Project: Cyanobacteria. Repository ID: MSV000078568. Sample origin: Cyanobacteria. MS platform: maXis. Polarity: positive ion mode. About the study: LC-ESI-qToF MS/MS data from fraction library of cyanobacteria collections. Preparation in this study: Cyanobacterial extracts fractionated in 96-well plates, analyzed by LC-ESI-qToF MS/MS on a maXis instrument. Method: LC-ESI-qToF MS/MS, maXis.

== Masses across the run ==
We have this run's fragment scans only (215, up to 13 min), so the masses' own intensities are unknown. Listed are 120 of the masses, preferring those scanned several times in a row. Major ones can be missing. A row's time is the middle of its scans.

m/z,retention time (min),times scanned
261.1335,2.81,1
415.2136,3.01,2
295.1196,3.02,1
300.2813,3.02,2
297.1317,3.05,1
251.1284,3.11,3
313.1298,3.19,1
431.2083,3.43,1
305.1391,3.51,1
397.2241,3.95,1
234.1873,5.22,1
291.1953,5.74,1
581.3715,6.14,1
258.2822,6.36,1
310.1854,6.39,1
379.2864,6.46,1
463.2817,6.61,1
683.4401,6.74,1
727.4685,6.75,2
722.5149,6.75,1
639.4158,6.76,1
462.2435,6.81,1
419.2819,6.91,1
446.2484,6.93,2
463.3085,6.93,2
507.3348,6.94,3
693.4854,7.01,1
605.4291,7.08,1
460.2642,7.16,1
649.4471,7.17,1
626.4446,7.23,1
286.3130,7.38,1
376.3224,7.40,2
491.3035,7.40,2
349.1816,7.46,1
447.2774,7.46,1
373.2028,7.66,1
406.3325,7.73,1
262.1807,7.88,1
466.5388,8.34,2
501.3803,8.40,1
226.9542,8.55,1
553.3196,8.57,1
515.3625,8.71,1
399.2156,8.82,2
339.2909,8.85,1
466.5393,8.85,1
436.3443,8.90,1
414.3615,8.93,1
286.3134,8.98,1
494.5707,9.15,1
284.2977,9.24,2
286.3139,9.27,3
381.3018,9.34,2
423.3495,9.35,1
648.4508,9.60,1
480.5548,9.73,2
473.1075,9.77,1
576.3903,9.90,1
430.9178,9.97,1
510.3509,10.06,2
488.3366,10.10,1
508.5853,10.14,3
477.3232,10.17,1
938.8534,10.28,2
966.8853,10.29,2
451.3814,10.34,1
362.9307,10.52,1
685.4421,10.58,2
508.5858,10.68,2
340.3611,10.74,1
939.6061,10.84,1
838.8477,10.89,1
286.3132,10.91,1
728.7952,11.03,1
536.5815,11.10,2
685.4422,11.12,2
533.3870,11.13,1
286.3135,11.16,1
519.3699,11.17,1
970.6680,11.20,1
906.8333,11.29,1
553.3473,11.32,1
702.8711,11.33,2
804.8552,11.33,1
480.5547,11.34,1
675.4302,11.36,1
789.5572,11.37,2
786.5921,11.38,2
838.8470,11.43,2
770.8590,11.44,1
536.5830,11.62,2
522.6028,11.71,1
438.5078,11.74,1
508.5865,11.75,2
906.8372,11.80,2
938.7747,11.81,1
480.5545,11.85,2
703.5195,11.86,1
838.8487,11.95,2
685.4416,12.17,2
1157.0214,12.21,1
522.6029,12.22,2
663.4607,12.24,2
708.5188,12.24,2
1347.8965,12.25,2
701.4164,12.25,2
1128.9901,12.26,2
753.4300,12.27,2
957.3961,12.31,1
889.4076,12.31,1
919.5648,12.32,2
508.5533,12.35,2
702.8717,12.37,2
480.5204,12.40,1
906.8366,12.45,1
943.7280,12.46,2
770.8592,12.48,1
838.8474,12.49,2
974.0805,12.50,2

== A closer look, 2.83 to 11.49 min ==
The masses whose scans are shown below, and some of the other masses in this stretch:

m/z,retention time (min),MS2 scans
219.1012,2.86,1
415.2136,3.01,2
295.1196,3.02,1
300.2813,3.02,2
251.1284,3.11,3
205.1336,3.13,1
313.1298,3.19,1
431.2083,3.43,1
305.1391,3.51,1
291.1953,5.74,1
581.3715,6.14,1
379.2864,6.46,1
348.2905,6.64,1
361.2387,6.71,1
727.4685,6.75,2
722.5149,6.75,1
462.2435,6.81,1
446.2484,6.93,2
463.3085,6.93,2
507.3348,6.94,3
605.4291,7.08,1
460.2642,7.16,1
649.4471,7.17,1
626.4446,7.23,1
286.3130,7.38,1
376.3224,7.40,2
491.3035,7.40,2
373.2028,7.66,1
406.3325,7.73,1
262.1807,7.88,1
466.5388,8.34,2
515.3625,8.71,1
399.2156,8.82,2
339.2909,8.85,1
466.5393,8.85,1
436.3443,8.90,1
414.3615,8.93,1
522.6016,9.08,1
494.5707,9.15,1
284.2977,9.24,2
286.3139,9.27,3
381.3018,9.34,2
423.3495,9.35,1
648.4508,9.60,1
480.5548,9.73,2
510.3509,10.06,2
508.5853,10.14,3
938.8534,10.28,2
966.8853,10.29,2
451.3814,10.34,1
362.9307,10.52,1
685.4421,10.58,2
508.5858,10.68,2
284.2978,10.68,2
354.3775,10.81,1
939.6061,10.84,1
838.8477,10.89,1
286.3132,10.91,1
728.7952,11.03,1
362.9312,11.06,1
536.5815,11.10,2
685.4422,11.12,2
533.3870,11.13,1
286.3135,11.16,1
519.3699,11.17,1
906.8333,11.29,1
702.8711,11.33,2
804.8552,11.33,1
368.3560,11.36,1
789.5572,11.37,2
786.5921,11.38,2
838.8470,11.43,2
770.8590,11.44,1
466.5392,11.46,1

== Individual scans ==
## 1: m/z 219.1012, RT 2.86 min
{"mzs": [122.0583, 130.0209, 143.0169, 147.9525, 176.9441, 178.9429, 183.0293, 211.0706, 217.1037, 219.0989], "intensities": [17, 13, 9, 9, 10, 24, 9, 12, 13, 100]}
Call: Ion formula probably C11H16NaO3+. Another ion of the same compound would help confirm this.

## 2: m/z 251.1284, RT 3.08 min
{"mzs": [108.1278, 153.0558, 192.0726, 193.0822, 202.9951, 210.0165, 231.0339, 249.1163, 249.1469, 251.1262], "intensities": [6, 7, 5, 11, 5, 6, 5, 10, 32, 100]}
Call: Ion formula probably C12H20NaO4+. A better scan would help confirm this.

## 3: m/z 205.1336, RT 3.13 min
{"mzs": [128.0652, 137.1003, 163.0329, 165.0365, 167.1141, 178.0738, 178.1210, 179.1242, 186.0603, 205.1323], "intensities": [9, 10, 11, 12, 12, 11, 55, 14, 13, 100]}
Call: Composition C10H18N2NaO+; not identified further. A better scan would help confirm this.

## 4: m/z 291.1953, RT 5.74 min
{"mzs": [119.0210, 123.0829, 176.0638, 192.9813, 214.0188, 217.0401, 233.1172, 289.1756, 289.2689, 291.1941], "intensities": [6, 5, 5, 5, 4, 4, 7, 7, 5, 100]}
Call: Ion formula probably C16H28NaO3+. Another ion of the same compound would help confirm this.

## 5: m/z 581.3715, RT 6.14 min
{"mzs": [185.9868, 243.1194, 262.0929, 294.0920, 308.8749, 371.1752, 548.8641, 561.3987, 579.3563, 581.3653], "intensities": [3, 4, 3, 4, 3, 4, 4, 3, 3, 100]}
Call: Ion formula probably C30H54NaO9+. Another ion of the same compound would help confirm this.

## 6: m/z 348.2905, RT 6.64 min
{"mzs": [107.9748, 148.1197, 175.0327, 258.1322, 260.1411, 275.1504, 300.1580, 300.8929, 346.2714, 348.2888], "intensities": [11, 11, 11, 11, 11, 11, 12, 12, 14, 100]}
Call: Ion formula probably C22H38NO2+.

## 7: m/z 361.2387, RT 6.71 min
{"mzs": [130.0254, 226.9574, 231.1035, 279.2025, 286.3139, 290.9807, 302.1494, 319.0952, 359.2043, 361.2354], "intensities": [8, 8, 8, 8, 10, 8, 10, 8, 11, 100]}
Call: Ion formula probably C22H33O4+. Another ion of the same compound would help confirm this.

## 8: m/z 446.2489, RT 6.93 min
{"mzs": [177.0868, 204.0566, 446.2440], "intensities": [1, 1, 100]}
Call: Ion C24H38ClNNaO3+, likely [M+Na]+ of C24H38ClNO3; structure open. Another ion of the same compound would help confirm this.
Annotated peaks:
- m/z 446.2440 C24H38ClNNaO3+ precursor
- m/z 177.0868 C9H14NaO2+

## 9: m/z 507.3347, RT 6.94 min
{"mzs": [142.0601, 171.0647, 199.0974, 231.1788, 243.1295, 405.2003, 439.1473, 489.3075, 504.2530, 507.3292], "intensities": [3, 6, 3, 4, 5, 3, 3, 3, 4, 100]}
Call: Ion formula probably C27H48NaO7+. Another ion of the same compound would help confirm this.

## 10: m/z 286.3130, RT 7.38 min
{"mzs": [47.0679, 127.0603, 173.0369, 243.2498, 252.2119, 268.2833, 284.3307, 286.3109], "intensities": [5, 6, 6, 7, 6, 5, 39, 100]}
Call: Ion formula probably C18H40NO+. A better scan would help confirm this.

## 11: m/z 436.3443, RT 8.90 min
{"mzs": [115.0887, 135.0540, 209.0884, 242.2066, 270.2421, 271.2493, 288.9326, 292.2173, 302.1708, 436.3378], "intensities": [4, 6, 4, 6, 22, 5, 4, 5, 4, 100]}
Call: Ion formula probably C24H47NNaO4+. Another ion of the same compound would help confirm this.

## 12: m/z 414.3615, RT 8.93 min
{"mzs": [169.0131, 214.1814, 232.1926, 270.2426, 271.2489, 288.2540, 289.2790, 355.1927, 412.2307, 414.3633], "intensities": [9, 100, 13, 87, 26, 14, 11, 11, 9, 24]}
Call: Ion formula probably C24H48NO4+.
Annotated peaks:
- m/z 288.2540 C16H34NO3+ (C8H14O lost)
- m/z 270.2426 C16H32NO2+ (C8H16O2 lost)
- m/z 232.1926 C12H26NO3+ (C12H22O lost)
- m/z 214.1814 C12H24NO2+

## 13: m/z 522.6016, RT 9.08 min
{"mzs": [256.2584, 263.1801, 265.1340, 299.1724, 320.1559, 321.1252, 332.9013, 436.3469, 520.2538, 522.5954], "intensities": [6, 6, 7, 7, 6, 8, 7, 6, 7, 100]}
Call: Ion formula probably C36H76N+. A better scan would help confirm this.

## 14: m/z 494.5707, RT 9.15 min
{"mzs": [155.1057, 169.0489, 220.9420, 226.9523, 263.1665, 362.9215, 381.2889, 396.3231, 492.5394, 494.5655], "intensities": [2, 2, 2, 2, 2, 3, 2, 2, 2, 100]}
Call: Ion formula probably C34H72N+. A better scan would help confirm this.

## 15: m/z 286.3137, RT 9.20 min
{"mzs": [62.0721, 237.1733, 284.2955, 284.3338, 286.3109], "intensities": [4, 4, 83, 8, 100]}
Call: Ion formula probably C18H40NO+. A better scan would help confirm this.

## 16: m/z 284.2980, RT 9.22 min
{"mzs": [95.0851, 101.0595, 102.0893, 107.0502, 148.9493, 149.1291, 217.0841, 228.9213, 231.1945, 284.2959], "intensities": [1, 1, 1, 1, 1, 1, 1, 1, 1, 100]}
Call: Ion formula probably C18H38NO+. A better scan would help confirm this.

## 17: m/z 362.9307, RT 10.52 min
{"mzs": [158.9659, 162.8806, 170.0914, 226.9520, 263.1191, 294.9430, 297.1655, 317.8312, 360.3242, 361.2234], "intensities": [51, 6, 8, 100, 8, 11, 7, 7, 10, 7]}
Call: Reads as inorganic or metal-containing ion.

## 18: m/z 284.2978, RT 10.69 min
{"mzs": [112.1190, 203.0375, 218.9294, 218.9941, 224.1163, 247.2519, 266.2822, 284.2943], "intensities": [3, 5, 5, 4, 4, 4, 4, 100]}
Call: Ion formula probably C18H38NO+. A better scan would help confirm this.

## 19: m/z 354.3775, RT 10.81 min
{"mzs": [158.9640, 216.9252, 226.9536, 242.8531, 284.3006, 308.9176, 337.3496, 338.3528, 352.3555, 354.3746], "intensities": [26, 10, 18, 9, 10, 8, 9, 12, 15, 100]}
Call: Ion formula probably C23H48NO+. A better scan would help confirm this.

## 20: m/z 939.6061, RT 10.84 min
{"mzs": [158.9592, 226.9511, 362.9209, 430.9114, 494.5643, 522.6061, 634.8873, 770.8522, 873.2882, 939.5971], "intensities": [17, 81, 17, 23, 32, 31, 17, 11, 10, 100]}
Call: Ion formula probably C56H84NaO10+. Another ion of the same compound would help confirm this. Much of the strong signal is not assigned to this ion.

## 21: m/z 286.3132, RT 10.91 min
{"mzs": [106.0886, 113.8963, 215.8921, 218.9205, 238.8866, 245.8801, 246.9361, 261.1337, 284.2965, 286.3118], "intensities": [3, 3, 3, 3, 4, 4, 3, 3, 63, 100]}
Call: Composition C18H40NO+; not identified further. A better scan would help confirm this.

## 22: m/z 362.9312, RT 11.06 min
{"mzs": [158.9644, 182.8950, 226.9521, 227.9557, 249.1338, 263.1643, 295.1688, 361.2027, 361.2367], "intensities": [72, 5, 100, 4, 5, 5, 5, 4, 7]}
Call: Reads as inorganic or metal-containing ion.

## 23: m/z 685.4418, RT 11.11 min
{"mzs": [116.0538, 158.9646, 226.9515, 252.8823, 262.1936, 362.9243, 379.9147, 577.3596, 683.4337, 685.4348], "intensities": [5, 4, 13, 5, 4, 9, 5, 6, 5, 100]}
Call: Ion formula probably C42H63NaO4P+. Another ion of the same compound would help confirm this.

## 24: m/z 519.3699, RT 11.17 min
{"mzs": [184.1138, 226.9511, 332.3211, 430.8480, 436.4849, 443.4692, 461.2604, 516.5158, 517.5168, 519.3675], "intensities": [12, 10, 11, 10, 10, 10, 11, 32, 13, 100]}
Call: Ion formula probably C29H52NaO6+. A better scan would help confirm this.

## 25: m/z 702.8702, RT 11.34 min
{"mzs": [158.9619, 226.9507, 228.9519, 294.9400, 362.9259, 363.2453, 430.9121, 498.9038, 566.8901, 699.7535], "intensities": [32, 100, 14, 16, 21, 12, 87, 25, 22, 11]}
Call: Reads as salt cluster ion (C10H6O16F6Na9+).

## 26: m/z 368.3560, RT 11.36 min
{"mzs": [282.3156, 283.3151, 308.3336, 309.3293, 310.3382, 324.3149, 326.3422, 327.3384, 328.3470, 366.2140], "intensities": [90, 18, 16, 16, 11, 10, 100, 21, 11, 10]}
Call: Ion formula probably C23H46NO2+. A better scan would help confirm this.
Annotated peaks:
- m/z 326.3422 C21H44NO+ (C2H2O lost)
- m/z 308.3336 C21H42N+ (C2H4O2 lost)
- m/z 282.3156 C19H40N+ (C4H6O2 lost)

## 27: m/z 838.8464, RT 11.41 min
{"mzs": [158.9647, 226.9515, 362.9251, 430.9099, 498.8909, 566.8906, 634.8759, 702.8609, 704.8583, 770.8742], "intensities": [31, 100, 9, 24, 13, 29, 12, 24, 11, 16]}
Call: Reads as salt cluster ion (C12H8O20F6Na11+). A better scan would help confirm this.

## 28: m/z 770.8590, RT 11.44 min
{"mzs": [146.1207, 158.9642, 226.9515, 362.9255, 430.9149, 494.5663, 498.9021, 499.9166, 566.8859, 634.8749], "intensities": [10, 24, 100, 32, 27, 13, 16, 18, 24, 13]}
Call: Reads as salt cluster ion (C11H7O18F6Na10+). A better scan would help confirm this.

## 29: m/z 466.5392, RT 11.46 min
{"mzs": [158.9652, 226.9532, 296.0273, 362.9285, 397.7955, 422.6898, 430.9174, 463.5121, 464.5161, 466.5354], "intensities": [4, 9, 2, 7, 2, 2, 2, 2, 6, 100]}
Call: Ion formula probably C32H68N+. A better scan would help confirm this.

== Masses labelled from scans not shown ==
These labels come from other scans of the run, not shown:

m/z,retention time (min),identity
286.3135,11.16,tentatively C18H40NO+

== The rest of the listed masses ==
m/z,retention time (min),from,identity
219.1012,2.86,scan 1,tentatively C11H16NaO3+
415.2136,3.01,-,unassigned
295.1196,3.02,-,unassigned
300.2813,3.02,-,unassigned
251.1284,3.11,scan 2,tentatively C12H20NaO4+
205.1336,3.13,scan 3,probably C10H18N2NaO+
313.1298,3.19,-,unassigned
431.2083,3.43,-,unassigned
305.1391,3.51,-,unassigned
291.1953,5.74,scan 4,tentatively C16H28NaO3+
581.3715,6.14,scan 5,tentatively C30H54NaO9+
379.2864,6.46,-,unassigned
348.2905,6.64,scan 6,tentatively C22H38NO2+
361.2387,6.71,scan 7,tentatively C22H33O4+
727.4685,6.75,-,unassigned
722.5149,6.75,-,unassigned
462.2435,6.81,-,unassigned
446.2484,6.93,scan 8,probably C24H38ClNO3 [M+Na]+
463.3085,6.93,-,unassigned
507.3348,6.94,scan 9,tentatively C27H48NaO7+
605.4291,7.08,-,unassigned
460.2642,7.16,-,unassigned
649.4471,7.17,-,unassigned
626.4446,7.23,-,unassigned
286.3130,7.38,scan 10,tentatively C18H40NO+
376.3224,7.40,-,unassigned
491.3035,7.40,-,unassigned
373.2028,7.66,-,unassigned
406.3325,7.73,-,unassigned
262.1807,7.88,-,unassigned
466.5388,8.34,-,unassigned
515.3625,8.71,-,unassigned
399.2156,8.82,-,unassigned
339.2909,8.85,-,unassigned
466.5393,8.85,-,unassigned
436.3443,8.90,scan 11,tentatively C24H47NNaO4+
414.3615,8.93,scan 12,tentatively C24H48NO4+
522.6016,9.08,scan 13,tentatively C36H76N+
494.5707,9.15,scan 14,tentatively C34H72N+
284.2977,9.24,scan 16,tentatively C18H38NO+
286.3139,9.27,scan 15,tentatively C18H40NO+
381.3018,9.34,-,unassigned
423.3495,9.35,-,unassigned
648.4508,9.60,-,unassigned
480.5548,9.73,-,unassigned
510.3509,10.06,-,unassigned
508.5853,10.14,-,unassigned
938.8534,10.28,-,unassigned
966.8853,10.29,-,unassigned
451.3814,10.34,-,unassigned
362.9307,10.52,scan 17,probably an inorganic or metal-containing ion
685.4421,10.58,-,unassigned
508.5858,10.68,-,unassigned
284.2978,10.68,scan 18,tentatively C18H38NO+
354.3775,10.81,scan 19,tentatively C23H48NO+
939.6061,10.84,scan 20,tentatively C56H84NaO10+ (the spectrum may be mixed)
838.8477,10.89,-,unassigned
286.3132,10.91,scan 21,probably C18H40NO+
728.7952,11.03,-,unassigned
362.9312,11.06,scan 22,probably an inorganic or metal-containing ion
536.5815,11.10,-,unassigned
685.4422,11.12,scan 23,tentatively C42H63NaO4P+
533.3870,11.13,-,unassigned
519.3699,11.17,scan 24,tentatively C29H52NaO6+
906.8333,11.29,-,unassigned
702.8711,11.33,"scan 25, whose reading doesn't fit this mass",unassigned
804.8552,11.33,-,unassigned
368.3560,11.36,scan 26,tentatively C23H46NO2+
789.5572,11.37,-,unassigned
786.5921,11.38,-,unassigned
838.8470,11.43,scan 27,probably a salt cluster ion
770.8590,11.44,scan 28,probably a salt cluster ion
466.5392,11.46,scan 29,tentatively C32H68N+